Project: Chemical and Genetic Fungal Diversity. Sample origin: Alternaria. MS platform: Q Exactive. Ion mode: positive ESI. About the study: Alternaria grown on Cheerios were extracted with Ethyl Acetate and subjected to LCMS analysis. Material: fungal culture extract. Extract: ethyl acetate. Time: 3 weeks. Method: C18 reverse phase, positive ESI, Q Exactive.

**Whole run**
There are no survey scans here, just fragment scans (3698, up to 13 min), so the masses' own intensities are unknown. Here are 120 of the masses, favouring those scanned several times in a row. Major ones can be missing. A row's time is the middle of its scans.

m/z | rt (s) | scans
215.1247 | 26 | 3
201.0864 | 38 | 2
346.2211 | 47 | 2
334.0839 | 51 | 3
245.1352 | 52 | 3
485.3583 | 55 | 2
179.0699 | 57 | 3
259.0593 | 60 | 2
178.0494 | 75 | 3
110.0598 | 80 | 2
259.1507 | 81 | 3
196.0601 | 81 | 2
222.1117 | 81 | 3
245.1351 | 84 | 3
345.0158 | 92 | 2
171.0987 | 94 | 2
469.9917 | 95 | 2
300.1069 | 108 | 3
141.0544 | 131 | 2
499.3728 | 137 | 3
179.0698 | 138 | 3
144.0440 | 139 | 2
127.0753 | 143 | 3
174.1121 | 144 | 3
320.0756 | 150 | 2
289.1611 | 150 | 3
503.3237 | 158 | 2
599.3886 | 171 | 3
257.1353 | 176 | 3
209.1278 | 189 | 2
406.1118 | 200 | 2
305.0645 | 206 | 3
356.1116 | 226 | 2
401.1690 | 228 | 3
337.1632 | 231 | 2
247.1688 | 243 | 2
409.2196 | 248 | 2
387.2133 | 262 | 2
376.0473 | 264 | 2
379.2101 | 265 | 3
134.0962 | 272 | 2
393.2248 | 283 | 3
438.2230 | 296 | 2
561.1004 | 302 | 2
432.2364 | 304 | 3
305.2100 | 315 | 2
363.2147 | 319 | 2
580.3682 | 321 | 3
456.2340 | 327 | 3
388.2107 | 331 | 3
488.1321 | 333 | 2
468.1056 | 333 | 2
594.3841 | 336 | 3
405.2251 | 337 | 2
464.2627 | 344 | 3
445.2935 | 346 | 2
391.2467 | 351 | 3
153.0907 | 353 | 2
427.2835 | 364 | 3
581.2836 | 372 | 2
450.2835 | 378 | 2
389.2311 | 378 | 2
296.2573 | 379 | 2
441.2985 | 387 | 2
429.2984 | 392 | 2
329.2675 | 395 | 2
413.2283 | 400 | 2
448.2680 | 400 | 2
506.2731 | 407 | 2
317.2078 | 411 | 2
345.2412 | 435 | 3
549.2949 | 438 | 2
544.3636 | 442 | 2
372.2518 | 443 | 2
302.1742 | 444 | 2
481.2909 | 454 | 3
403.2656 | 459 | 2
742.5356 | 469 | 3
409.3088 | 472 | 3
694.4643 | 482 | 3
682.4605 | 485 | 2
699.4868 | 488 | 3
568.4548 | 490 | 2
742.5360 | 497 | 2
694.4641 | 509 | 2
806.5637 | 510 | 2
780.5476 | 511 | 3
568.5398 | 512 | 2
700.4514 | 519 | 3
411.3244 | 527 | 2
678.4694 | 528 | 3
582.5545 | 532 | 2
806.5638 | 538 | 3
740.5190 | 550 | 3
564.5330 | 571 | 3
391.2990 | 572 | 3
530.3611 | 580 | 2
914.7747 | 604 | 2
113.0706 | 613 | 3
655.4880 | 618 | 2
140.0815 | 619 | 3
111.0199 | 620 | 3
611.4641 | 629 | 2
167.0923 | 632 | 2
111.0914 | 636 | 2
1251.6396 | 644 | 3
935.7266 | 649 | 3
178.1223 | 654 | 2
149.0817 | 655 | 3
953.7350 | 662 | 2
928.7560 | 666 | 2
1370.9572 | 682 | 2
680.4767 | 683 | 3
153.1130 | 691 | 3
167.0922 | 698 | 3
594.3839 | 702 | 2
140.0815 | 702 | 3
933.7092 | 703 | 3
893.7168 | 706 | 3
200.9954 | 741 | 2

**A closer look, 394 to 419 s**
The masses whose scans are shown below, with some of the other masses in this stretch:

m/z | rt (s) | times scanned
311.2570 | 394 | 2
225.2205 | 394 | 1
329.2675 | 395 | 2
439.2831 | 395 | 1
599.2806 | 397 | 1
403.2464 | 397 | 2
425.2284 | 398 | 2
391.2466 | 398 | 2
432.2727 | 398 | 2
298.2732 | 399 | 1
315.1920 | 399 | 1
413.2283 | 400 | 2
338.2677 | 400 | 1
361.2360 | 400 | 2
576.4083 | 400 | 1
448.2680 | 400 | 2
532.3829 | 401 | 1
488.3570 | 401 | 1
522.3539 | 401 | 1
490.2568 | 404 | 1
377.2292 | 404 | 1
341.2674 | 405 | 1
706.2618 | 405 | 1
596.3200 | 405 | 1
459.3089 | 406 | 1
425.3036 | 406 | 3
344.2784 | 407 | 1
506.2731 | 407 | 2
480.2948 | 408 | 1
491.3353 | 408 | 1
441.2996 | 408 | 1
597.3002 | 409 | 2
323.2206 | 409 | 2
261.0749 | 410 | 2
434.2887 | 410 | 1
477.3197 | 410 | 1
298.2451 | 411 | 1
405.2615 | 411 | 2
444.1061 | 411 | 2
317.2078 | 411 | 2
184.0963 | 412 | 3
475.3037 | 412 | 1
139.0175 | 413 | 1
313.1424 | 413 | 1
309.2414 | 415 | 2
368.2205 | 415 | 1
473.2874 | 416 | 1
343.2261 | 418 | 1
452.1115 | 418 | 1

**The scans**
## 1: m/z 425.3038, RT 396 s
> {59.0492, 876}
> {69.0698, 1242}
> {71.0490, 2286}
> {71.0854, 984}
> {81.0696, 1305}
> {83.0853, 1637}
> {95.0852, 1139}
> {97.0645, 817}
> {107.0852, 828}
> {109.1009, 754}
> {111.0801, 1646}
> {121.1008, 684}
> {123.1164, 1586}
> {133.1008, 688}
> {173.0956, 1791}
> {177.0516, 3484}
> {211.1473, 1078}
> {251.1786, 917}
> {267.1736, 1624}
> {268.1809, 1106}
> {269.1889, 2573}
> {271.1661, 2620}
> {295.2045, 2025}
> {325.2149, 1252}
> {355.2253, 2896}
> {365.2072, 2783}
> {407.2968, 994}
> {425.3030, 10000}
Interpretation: Ion C28H41O3+, likely [M+H]+ of C28H40O3; structure open. (p = 0.72). Class: Steroids and steroid derivatives. A better scan would help confirm this.
Peak formulas, by exact mass: 425.3030 = C28H41O3+ precursor | 355.2253 = C23H31O3+ (C5H10 lost) | 325.2149 = C22H29O2+ | 295.2045 = C21H27O+ | 269.1889 = C19H25O+ | 268.1809 = C19H24O+• | 267.1736 = C19H23O+ | 251.1786 = C19H23+ | 211.1473 = C16H19+ | 173.0956 = C12H13O+ | 133.1008 = C10H13+ | 123.1164 = C9H15+ | 111.0801 = C7H11O+ | 109.1009 = C8H13+ | 107.0852 = C8H11+ | 97.0645 = C6H9O+ | 95.0852 = C7H11+ | 83.0853 = C6H11+ | 81.0696 = C6H9+ | 71.0854 = C5H11+ | 71.0490 = C4H7O+ | 69.0698 = C5H9+ | 59.0492 = C3H7O+
Structure candidates for C28H40O3 [M+H]+, most likely first: CC(C=CC(C)C(C)(O)CO)C1CCC2=C3C=CC4=CC(=O)CCC4(C)C3CCC21C (in silico) (0.12) | none of these (0.88)

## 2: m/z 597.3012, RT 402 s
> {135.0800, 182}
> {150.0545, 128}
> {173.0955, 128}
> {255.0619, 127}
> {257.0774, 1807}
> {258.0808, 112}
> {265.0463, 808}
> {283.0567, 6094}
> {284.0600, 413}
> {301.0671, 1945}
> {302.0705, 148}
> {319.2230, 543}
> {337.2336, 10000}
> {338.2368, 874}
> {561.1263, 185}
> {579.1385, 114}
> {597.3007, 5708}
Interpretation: Best ion formula, uncertain: C34H45O9+. A better scan would help confirm this.

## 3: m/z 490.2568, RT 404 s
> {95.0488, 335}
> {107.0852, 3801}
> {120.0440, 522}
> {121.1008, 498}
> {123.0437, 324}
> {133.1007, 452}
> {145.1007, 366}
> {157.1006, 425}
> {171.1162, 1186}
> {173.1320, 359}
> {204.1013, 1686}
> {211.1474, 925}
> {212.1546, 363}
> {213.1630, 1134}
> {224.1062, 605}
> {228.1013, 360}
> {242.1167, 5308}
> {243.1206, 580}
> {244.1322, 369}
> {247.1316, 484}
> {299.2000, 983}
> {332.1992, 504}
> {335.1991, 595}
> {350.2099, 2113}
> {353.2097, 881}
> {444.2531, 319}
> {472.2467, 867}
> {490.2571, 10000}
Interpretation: Best ion formula, uncertain: C30H36NO5+. (p = 0.86).
Peak formulas, by exact mass: 490.2571 = C30H36NO5+ precursor | 472.2467 = C30H34NO4+ (H2O lost) | 444.2531 = C29H34NO3+ (CH2O2 lost) | 353.2097 = C23H29O3+ | 350.2099 = C23H28NO2+ | 335.1991 = C23H27O2+ | 332.1992 = C23H26NO+ | 299.2000 = C20H27O2+ | 247.1316 = C15H19O3+ | 244.1322 = C15H18NO2+ | 242.1167 = C15H16NO2+ | 228.1013 = C14H14NO2+ | 224.1062 = C15H14NO+ | 213.1630 = C16H21+ | 211.1474 = C16H19+ | 204.1013 = C12H14NO2+ | 173.1320 = C13H17+ | 171.1162 = C13H15+ | 157.1006 = C12H13+ | 145.1007 = C11H13+ | 133.1007 = C10H13+ | 123.0437 = C7H7O2+ | 120.0440 = C7H6NO+ | 107.0852 = C8H11+ | 95.0488 = C6H7O+

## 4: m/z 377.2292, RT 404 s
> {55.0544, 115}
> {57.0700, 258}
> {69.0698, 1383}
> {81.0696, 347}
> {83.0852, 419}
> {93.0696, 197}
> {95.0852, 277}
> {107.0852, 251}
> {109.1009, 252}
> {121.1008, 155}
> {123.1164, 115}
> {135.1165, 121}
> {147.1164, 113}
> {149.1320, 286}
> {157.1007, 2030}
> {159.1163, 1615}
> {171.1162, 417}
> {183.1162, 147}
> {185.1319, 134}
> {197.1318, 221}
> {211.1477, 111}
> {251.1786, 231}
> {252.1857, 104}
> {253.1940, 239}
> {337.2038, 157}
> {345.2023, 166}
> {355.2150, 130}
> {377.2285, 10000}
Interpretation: Ion C20H34NaO5+, likely [M+Na]+ of C20H34O5; structure open. (p = 0.93).
Peak formulas, by exact mass: 377.2285 = C20H34NaO5+ precursor | 345.2023 = C19H30NaO4+ (CH4O lost) | 253.1940 = C19H25+ | 251.1786 = C19H23+ | 197.1318 = C15H17+ | 185.1319 = C14H17+ | 183.1162 = C14H15+ | 171.1162 = C13H15+ | 159.1163 = C12H15+ | 157.1007 = C12H13+ | 149.1320 = C11H17+ | 147.1164 = C11H15+ | 135.1165 = C10H15+ | 123.1164 = C9H15+ | 109.1009 = C8H13+ | 107.0852 = C8H11+ | 95.0852 = C7H11+ | 93.0696 = C7H9+ | 83.0852 = C6H11+ | 81.0696 = C6H9+ | 69.0698 = C5H9+ | 57.0700 = C4H9+ | 55.0544 = C4H7+

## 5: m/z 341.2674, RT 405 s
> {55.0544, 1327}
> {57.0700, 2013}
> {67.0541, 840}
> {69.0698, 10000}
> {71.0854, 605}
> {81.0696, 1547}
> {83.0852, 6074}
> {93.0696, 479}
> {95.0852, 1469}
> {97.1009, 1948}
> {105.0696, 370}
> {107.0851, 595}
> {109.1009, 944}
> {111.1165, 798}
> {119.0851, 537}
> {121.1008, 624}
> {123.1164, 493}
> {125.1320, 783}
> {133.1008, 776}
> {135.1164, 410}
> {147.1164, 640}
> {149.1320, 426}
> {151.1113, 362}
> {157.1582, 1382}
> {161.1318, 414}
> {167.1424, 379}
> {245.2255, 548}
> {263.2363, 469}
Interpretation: Ion C20H37O4+, likely [M+H]+ of C20H36O4; structure open. (p = 0.80).
Peak formulas, by exact mass: 263.2363 = C18H31O+ (C2H6O3 lost) | 245.2255 = C18H29+ | 161.1318 = C12H17+ | 157.1582 = C10H21O+ | 149.1320 = C11H17+ | 147.1164 = C11H15+ | 135.1164 = C10H15+ | 133.1008 = C10H13+ | 125.1320 = C9H17+ | 123.1164 = C9H15+ | 119.0851 = C9H11+ | 111.1165 = C8H15+ | 109.1009 = C8H13+ | 107.0851 = C8H11+ | 97.1009 = C7H13+ | 95.0852 = C7H11+ | 93.0696 = C7H9+ | 83.0852 = C6H11+ | 81.0696 = C6H9+ | 71.0854 = C5H11+ | 69.0698 = C5H9+ | 67.0541 = C5H7+ | 57.0700 = C4H9+ | 55.0544 = C4H7+

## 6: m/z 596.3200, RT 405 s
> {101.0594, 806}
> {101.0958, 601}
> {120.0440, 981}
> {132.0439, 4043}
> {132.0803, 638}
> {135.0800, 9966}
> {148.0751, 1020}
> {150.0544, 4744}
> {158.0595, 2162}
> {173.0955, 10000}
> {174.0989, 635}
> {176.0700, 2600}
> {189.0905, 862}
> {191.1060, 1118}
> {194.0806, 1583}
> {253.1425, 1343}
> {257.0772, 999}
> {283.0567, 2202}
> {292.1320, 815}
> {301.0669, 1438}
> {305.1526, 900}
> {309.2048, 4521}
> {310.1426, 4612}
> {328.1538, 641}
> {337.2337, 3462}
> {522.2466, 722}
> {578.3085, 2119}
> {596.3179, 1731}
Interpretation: Ion C34H46NO8+, likely [M+H]+ of C34H45NO8; structure open. (p = 0.98). Class: Benzene and substituted derivatives.
Peak formulas, by exact mass: 596.3179 = C34H46NO8+ precursor | 578.3085 = C34H44NO7+ (H2O lost) | 522.2466 = C30H36NO7+ (C4H10O lost) | 328.1538 = C19H22NO4+ | 310.1426 = C19H20NO3+ | 309.2048 = C18H29O4+ | 305.1526 = C21H21O2+ | 292.1320 = C19H18NO2+ | 253.1425 = C14H21O4+ | 194.0806 = C10H12NO3+ | 191.1060 = C12H15O2+ | 189.0905 = C12H13O2+ | 176.0700 = C10H10NO2+ | 173.0955 = C12H13O+ | 158.0595 = C10H8NO+ | 150.0544 = C8H8NO2+ | 148.0751 = C9H10NO+ | 135.0800 = C9H11O+ | 132.0803 = C9H10N+ | 132.0439 = C8H6NO+ | 120.0440 = C7H6NO+ | 101.0958 = C6H13O+ | 101.0594 = C5H9O2+

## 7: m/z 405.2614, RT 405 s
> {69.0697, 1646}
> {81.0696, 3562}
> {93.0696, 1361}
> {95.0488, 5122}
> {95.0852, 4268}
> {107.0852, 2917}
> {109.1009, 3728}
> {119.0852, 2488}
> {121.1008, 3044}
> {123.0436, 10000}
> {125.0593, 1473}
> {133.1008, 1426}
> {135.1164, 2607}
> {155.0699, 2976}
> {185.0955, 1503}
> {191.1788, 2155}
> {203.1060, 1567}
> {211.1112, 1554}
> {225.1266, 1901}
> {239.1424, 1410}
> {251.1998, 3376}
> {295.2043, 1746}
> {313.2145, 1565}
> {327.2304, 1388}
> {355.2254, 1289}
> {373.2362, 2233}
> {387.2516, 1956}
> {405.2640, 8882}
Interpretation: Ion C24H37O5+, likely [M+H]+ of C24H36O5; structure open. (p = 0.80). Class: Prenol lipids.
Peak formulas, by exact mass: 405.2640 = C24H37O5+ precursor | 387.2516 = C24H35O4+ (H2O lost) | 373.2362 = C23H33O4+ (CH4O lost) | 355.2254 = C23H31O3+ | 327.2304 = C22H31O2+ (C2H6O3 lost) | 313.2145 = C21H29O2+ (C3H8O3 lost) | 295.2043 = C21H27O+ | 251.1998 = C16H27O2+ | 211.1112 = C15H15O+ | 203.1060 = C13H15O2+ | 191.1788 = C14H23+ | 185.0955 = C13H13O+ | 155.0699 = C8H11O3+ | 135.1164 = C10H15+ | 133.1008 = C10H13+ | 125.0593 = C7H9O2+ | 123.0436 = C7H7O2+ | 119.0852 = C9H11+ | 109.1009 = C8H13+ | 107.0852 = C8H11+ | 95.0852 = C7H11+ | 95.0488 = C6H7O+ | 93.0696 = C7H9+ | 81.0696 = C6H9+ | 69.0697 = C5H9+

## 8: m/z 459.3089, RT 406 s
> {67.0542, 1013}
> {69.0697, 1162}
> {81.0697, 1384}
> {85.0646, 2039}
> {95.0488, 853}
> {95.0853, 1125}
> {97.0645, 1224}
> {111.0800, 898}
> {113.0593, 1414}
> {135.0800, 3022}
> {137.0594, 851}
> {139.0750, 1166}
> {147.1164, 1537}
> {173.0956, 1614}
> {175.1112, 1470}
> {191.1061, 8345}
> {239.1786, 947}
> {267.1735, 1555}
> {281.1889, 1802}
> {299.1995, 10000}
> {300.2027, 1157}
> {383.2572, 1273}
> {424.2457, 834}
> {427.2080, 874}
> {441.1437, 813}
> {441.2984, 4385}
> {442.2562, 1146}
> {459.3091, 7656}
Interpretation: The ion is C28H43O5+. (p = 0.97).
Peak formulas, by exact mass: 459.3091 = C28H43O5+ precursor | 441.2984 = C28H41O4+ (H2O lost) | 383.2572 = C25H35O3+ (C3H8O2 lost) | 299.1995 = C20H27O2+ | 281.1889 = C20H25O+ | 267.1735 = C19H23O+ | 239.1786 = C18H23+ | 191.1061 = C12H15O2+ | 175.1112 = C12H15O+ | 173.0956 = C12H13O+ | 147.1164 = C11H15+ | 139.0750 = C8H11O2+ | 137.0594 = C8H9O2+ | 135.0800 = C9H11O+ | 113.0593 = C6H9O2+ | 111.0800 = C7H11O+ | 97.0645 = C6H9O+ | 95.0853 = C7H11+ | 95.0488 = C6H7O+ | 85.0646 = C5H9O+ | 81.0697 = C6H9+ | 69.0697 = C5H9+ | 67.0542 = C5H7+

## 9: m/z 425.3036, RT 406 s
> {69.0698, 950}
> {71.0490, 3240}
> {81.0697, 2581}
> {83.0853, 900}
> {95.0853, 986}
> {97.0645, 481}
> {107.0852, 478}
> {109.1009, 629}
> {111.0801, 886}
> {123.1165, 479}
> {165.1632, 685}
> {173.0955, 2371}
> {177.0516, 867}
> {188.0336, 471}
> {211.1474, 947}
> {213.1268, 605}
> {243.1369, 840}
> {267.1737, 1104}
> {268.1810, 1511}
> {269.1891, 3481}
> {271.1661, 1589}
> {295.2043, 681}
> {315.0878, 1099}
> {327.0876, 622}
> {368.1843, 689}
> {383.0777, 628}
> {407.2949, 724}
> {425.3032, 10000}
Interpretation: Best ion formula, uncertain: C28H41O3+. (p = 0.56).
Peak formulas, by exact mass: 425.3032 = C28H41O3+ precursor | 295.2043 = C21H27O+ | 269.1891 = C19H25O+ | 268.1810 = C19H24O+• | 267.1737 = C19H23O+ | 243.1369 = C16H19O2+ | 213.1268 = C15H17O+ | 211.1474 = C16H19+ | 173.0955 = C12H13O+ | 165.1632 = C12H21+ | 123.1165 = C9H15+ | 111.0801 = C7H11O+ | 109.1009 = C8H13+ | 107.0852 = C8H11+ | 97.0645 = C6H9O+ | 95.0853 = C7H11+ | 83.0853 = C6H11+ | 81.0697 = C6H9+ | 71.0490 = C4H7O+ | 69.0698 = C5H9+

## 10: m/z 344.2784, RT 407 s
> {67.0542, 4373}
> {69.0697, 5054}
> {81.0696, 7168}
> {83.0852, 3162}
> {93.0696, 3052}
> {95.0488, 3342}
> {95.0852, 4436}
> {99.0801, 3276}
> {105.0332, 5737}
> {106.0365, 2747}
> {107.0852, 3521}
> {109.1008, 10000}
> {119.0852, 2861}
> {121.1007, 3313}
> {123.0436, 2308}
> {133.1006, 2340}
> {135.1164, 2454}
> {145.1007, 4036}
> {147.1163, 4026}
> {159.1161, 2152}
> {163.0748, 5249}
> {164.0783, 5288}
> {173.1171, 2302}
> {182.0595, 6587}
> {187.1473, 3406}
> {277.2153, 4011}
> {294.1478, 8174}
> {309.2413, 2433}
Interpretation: Best ion formula, uncertain: C19H38NO4+. (p = 0.61).
Peak formulas, by exact mass: 309.2413 = C19H33O3+ (H2O + NH3 lost) | 277.2153 = C18H29O2+ | 187.1473 = C14H19+ | 173.1171 = C9H17O3+ | 163.0748 = C10H11O2+ | 159.1161 = C12H15+ | 147.1163 = C11H15+ | 145.1007 = C11H13+ | 135.1164 = C10H15+ | 133.1006 = C10H13+ | 123.0436 = C7H7O2+ | 119.0852 = C9H11+ | 109.1008 = C8H13+ | 107.0852 = C8H11+ | 105.0332 = C7H5O+ | 99.0801 = C6H11O+ | 95.0852 = C7H11+ | 95.0488 = C6H7O+ | 93.0696 = C7H9+ | 83.0852 = C6H11+ | 81.0696 = C6H9+ | 69.0697 = C5H9+ | 67.0542 = C5H7+

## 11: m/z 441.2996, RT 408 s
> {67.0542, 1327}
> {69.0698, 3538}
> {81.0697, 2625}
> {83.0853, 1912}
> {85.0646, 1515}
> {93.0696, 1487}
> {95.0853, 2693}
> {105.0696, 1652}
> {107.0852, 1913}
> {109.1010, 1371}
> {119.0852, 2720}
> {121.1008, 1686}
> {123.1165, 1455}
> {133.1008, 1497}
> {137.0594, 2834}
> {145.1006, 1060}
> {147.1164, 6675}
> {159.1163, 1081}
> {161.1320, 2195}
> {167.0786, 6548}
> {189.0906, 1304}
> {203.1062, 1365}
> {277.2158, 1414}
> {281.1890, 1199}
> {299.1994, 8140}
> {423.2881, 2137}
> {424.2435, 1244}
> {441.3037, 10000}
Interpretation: Mass differences fit H2O to 423.2881. Small ions: 161.1320 C12H17+, 159.1163 C12H15+, 147.1164 C11H15+, 145.1006 C11H13+, 137.0594 C8H9O2+, 133.1008 C10H13+, 123.1165 C9H15+, 119.0852 C9H11+, 109.1010 C8H13+, 107.0852 C8H11+, 105.0696 C8H9+, 95.0853 C7H11+, 93.0696 C7H9+, 85.0646 C5H9O+, 83.0853 C6H11+, 81.0697 C6H9+, 69.0698 C5H9+, 67.0542 C5H7+.

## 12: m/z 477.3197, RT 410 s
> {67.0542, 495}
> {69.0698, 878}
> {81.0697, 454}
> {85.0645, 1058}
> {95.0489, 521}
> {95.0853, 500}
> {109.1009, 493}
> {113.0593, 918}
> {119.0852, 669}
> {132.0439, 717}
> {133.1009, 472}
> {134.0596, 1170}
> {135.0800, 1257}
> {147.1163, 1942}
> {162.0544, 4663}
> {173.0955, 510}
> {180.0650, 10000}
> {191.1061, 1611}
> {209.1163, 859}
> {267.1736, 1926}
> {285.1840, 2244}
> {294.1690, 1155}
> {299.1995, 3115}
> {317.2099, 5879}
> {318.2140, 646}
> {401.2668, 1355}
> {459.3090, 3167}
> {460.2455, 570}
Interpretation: Mass differences fit H2O to 459.3090. Small ions: 147.1163 C11H15+, 135.0800 C9H11O+, 119.0852 C9H11+, 113.0593 C6H9O2+, 95.0853 C7H11+, 95.0489 C6H7O+, 85.0645 C5H9O+, 69.0698 C5H9+.

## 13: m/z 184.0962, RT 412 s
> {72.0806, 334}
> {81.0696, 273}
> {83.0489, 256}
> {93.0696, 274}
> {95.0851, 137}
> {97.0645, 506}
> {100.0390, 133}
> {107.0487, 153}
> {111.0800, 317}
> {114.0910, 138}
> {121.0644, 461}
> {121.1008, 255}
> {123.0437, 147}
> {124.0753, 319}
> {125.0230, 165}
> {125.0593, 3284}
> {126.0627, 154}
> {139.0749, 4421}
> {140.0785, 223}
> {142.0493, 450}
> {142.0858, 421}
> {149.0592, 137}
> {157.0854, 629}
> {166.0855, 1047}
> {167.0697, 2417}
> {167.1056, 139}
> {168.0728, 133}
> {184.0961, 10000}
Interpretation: Ion C9H14NO3+, likely [M+H]+ of C9H13NO3; structure open. (p = 0.92).
Peak formulas, by exact mass: 184.0961 = C9H14NO3+ precursor | 167.0697 = C9H11O3+ (NH3 lost) | 166.0855 = C9H12NO2+ (H2O lost) | 157.0854 = C8H13O3+ (HCN lost) | 142.0858 = C7H12NO2+ (C2H2O lost) | 142.0493 = C6H8NO3+ (C3H6 lost) | 139.0749 = C8H11O2+ (CH3NO lost) | 125.0593 = C7H9O2+ (C2H5NO lost) | 124.0753 = C7H10NO+ (C2H4O2 lost) | 121.0644 = C8H9O+ (CH5NO2 lost) | 111.0800 = C7H11O+ (C2H3NO2 lost) | 97.0645 = C6H9O+ (C3H5NO2 lost) | 93.0696 = C7H9+ (C2H5NO3 lost) | 83.0489 = C5H7O+ | 81.0696 = C6H9+ | 72.0806 = C4H10N+
Structure candidates for C9H13NO3 [M+H]+, most likely first: 3-Aipta, CC(=O)C1=C(O)C(C(C)C)NC1=O (0.15) | none of these (0.85)

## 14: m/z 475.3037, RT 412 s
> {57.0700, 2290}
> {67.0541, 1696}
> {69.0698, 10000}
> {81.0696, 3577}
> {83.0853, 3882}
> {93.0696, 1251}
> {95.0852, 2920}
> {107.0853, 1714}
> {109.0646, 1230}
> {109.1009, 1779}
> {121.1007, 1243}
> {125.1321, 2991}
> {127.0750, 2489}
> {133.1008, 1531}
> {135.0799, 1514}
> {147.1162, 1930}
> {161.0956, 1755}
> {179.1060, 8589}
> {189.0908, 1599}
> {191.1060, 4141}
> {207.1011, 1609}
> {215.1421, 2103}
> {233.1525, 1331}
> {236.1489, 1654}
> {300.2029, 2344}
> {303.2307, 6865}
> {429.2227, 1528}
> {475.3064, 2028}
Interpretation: The ion is C28H43O6+. (p = 0.94). Class: Prenol lipids.
Peak formulas, by exact mass: 475.3064 = C28H43O6+ precursor | 303.2307 = C20H31O2+ | 233.1525 = C15H21O2+ | 215.1421 = C15H19O+ | 207.1011 = C12H15O3+ | 191.1060 = C12H15O2+ | 189.0908 = C12H13O2+ | 179.1060 = C11H15O2+ | 161.0956 = C11H13O+ | 147.1162 = C11H15+ | 135.0799 = C9H11O+ | 133.1008 = C10H13+ | 127.0750 = C7H11O2+ | 125.1321 = C9H17+ | 109.1009 = C8H13+ | 109.0646 = C7H9O+ | 107.0853 = C8H11+ | 95.0852 = C7H11+ | 93.0696 = C7H9+ | 83.0853 = C6H11+ | 81.0696 = C6H9+ | 69.0698 = C5H9+ | 67.0541 = C5H7+ | 57.0700 = C4H9+

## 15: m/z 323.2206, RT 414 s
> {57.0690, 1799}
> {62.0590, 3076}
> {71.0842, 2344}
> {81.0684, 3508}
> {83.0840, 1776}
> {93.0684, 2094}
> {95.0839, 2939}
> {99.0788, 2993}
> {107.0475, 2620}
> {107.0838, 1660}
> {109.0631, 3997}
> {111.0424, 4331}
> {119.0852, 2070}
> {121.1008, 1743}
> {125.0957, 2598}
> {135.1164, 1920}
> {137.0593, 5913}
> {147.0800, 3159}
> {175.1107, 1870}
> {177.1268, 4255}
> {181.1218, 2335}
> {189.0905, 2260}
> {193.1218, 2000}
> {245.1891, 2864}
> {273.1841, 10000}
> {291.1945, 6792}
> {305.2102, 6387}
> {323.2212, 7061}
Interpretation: The ion is C19H31O4+. (p = 1.00).
Peak formulas, by exact mass: 323.2212 = C19H31O4+ precursor | 305.2102 = C19H29O3+ (H2O lost) | 291.1945 = C18H27O3+ (CH4O lost) | 273.1841 = C18H25O2+ | 245.1891 = C17H25O+ (C2H6O3 lost) | 193.1218 = C12H17O2+ | 181.1218 = C11H17O2+ | 177.1268 = C12H17O+ | 175.1107 = C12H15O+ | 147.0800 = C10H11O+ | 137.0593 = C8H9O2+ | 135.1164 = C10H15+ | 125.0957 = C8H13O+ | 119.0852 = C9H11+ | 57.0690 = C4H9+

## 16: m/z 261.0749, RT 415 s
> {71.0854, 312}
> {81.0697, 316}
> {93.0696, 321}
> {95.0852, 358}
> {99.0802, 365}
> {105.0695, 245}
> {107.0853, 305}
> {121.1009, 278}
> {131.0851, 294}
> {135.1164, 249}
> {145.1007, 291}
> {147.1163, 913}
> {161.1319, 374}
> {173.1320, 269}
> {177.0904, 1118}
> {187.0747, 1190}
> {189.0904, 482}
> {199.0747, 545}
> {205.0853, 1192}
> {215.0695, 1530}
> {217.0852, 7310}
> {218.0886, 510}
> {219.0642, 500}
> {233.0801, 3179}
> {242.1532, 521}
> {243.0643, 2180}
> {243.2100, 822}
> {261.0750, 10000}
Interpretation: Ion C14H13O5+, likely [M+H]+ of C14H12O5; structure open. (p = 0.86).
Peak formulas, by exact mass: 261.0750 = C14H13O5+ precursor | 243.0643 = C14H11O4+ (H2O lost) | 233.0801 = C13H13O4+ (CO lost) | 219.0642 = C12H11O4+ (C2H2O lost) | 217.0852 = C13H13O3+ (CO2 lost) | 215.0695 = C13H11O3+ (CH2O2 lost) | 205.0853 = C12H13O3+ (C2O2 lost) | 199.0747 = C13H11O2+ (CH2O3 lost) | 189.0904 = C12H13O2+ (C2O3 lost) | 187.0747 = C12H11O2+ (C2H2O3 lost) | 177.0904 = C11H13O2+ (C3O3 lost) | 131.0851 = C10H11+ | 93.0696 = C7H9+ | 81.0697 = C6H9+
Structure candidates, most likely first: 1-deoxyrubralactone, COc1cc(O)c2c(=O)oc3c(c2c1)C(C)CC3=O as [M+H]+ (0.18) | Alternarienonic acid, COc1cc(O)c(C(=O)O)c(C2=C(C)CC(O)C2=O)c1 as [M+H-H2O]+ (0.07) | none of these (0.75)

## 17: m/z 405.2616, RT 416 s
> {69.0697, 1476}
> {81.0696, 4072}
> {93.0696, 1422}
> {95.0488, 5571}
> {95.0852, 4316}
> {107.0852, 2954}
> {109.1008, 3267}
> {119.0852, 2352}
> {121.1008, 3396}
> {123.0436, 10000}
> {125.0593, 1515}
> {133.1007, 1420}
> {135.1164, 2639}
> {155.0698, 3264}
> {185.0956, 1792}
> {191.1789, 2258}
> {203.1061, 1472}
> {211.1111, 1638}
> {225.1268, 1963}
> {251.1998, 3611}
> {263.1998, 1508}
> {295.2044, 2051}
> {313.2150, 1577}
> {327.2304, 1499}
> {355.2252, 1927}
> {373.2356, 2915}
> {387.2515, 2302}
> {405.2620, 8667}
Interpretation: Best ion formula, uncertain: C24H37O5+. (p = 0.56).
Peak formulas, by exact mass: 405.2620 = C24H37O5+ precursor | 387.2515 = C24H35O4+ (H2O lost) | 373.2356 = C23H33O4+ (CH4O lost) | 355.2252 = C23H31O3+ | 327.2304 = C22H31O2+ (C2H6O3 lost) | 313.2150 = C21H29O2+ (C3H8O3 lost) | 295.2044 = C21H27O+ | 263.1998 = C17H27O2+ | 251.1998 = C16H27O2+ | 211.1111 = C15H15O+ | 203.1061 = C13H15O2+ | 191.1789 = C14H23+ | 185.0956 = C13H13O+ | 155.0698 = C8H11O3+ | 135.1164 = C10H15+ | 133.1007 = C10H13+ | 125.0593 = C7H9O2+ | 123.0436 = C7H7O2+ | 119.0852 = C9H11+ | 109.1008 = C8H13+ | 107.0852 = C8H11+ | 95.0852 = C7H11+ | 95.0488 = C6H7O+ | 93.0696 = C7H9+ | 81.0696 = C6H9+ | 69.0697 = C5H9+

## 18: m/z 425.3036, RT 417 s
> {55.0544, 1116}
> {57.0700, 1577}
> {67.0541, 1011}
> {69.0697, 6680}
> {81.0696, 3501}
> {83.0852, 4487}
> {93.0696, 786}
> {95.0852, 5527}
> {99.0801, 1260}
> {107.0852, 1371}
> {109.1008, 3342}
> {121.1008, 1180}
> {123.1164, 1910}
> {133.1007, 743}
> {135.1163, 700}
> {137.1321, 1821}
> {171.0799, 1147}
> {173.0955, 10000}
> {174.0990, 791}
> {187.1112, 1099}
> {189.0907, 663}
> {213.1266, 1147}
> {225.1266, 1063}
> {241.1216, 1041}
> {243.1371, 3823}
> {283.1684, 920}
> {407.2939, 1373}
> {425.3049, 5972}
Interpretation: The ion is C28H41O3+. (p = 0.99).
Peak formulas, by exact mass: 425.3049 = C28H41O3+ precursor | 407.2939 = C28H39O2+ (H2O lost) | 283.1684 = C19H23O2+ | 243.1371 = C16H19O2+ | 241.1216 = C16H17O2+ | 225.1266 = C16H17O+ | 213.1266 = C15H17O+ | 189.0907 = C12H13O2+ | 187.1112 = C13H15O+ | 173.0955 = C12H13O+ | 171.0799 = C12H11O+ | 137.1321 = C10H17+ | 135.1163 = C10H15+ | 133.1007 = C10H13+ | 123.1164 = C9H15+ | 109.1008 = C8H13+ | 107.0852 = C8H11+ | 99.0801 = C6H11O+ | 95.0852 = C7H11+ | 93.0696 = C7H9+ | 83.0852 = C6H11+ | 81.0696 = C6H9+ | 69.0697 = C5H9+ | 67.0541 = C5H7+ | 57.0700 = C4H9+ | 55.0544 = C4H7+

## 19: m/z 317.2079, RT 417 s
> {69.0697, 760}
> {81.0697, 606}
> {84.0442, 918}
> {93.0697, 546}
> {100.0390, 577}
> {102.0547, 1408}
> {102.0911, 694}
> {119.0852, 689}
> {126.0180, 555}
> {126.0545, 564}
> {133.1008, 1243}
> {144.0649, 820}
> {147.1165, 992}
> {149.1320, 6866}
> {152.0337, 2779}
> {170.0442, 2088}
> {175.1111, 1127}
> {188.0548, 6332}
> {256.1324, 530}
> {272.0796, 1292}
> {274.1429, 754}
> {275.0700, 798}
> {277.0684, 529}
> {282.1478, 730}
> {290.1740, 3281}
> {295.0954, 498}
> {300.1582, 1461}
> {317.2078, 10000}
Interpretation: The ion is C18H30NaO3+. Another ion of the same compound would help confirm this.

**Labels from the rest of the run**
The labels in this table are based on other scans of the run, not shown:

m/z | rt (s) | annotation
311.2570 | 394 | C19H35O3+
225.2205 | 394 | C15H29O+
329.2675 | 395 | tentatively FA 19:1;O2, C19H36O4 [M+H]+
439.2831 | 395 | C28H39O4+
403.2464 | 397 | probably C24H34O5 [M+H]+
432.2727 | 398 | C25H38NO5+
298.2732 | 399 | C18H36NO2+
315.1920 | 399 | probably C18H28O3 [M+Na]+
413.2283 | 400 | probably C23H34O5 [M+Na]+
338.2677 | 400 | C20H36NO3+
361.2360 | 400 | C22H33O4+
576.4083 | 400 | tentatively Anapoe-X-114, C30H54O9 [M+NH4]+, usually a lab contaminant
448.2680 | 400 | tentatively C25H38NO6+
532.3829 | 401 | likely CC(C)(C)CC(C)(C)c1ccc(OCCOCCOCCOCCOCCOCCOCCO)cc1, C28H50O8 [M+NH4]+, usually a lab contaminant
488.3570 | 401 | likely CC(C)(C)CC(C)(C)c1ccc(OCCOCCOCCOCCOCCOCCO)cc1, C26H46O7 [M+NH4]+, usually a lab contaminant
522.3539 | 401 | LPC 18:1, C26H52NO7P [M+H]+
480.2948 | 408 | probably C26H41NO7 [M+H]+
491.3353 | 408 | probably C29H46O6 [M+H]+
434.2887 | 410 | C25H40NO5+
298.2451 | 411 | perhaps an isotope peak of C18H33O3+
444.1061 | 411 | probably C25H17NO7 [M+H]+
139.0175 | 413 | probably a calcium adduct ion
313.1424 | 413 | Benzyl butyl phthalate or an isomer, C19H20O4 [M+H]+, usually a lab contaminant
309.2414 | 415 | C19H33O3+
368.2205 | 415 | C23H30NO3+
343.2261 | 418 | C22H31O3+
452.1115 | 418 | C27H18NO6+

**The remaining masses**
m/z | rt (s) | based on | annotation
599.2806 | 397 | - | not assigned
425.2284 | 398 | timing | probably [M+Na]+ of the molecule that gives 403.2464 (C24H34O5)
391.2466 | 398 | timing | probably [M+H]+ of the molecule that gives 413.2283 (C23H34O5)
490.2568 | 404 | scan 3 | tentatively C30H36NO5+
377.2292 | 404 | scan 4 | probably C20H34O5 [M+Na]+
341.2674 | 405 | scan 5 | probably C20H36O4 [M+H]+
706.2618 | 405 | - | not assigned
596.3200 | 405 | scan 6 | probably C34H45NO8 [M+H]+
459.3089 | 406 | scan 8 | C28H43O5+
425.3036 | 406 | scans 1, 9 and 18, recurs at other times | probably C28H40O3 [M+H]+ (perhaps background, or a peak's tail)
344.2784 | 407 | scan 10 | tentatively C19H38NO4+
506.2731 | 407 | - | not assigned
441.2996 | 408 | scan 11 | not assigned
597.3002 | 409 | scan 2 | tentatively C34H45O9+
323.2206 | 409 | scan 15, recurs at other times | C19H31O4+ (perhaps background, or a peak's tail)
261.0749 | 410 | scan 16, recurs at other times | probably C14H12O5 [M+H]+ (perhaps background, or a peak's tail)
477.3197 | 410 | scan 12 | not assigned
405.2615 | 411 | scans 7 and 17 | probably C24H36O5 [M+H]+
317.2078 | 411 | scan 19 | probably C18H30NaO3+
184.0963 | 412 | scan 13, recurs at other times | probably C9H13NO3 [M+H]+ (perhaps background, or a peak's tail)
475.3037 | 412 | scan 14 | C28H43O6+
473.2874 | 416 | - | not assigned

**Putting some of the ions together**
- At 397 s, 2 masses probably come from one molecule, C24H34O5: 403.2464 [M+H]+ and 425.2284 [M+Na]+.
- At 400 s, 2 masses probably come from one molecule, C23H34O5: 413.2283 [M+Na]+ and 391.2466 [M+H]+.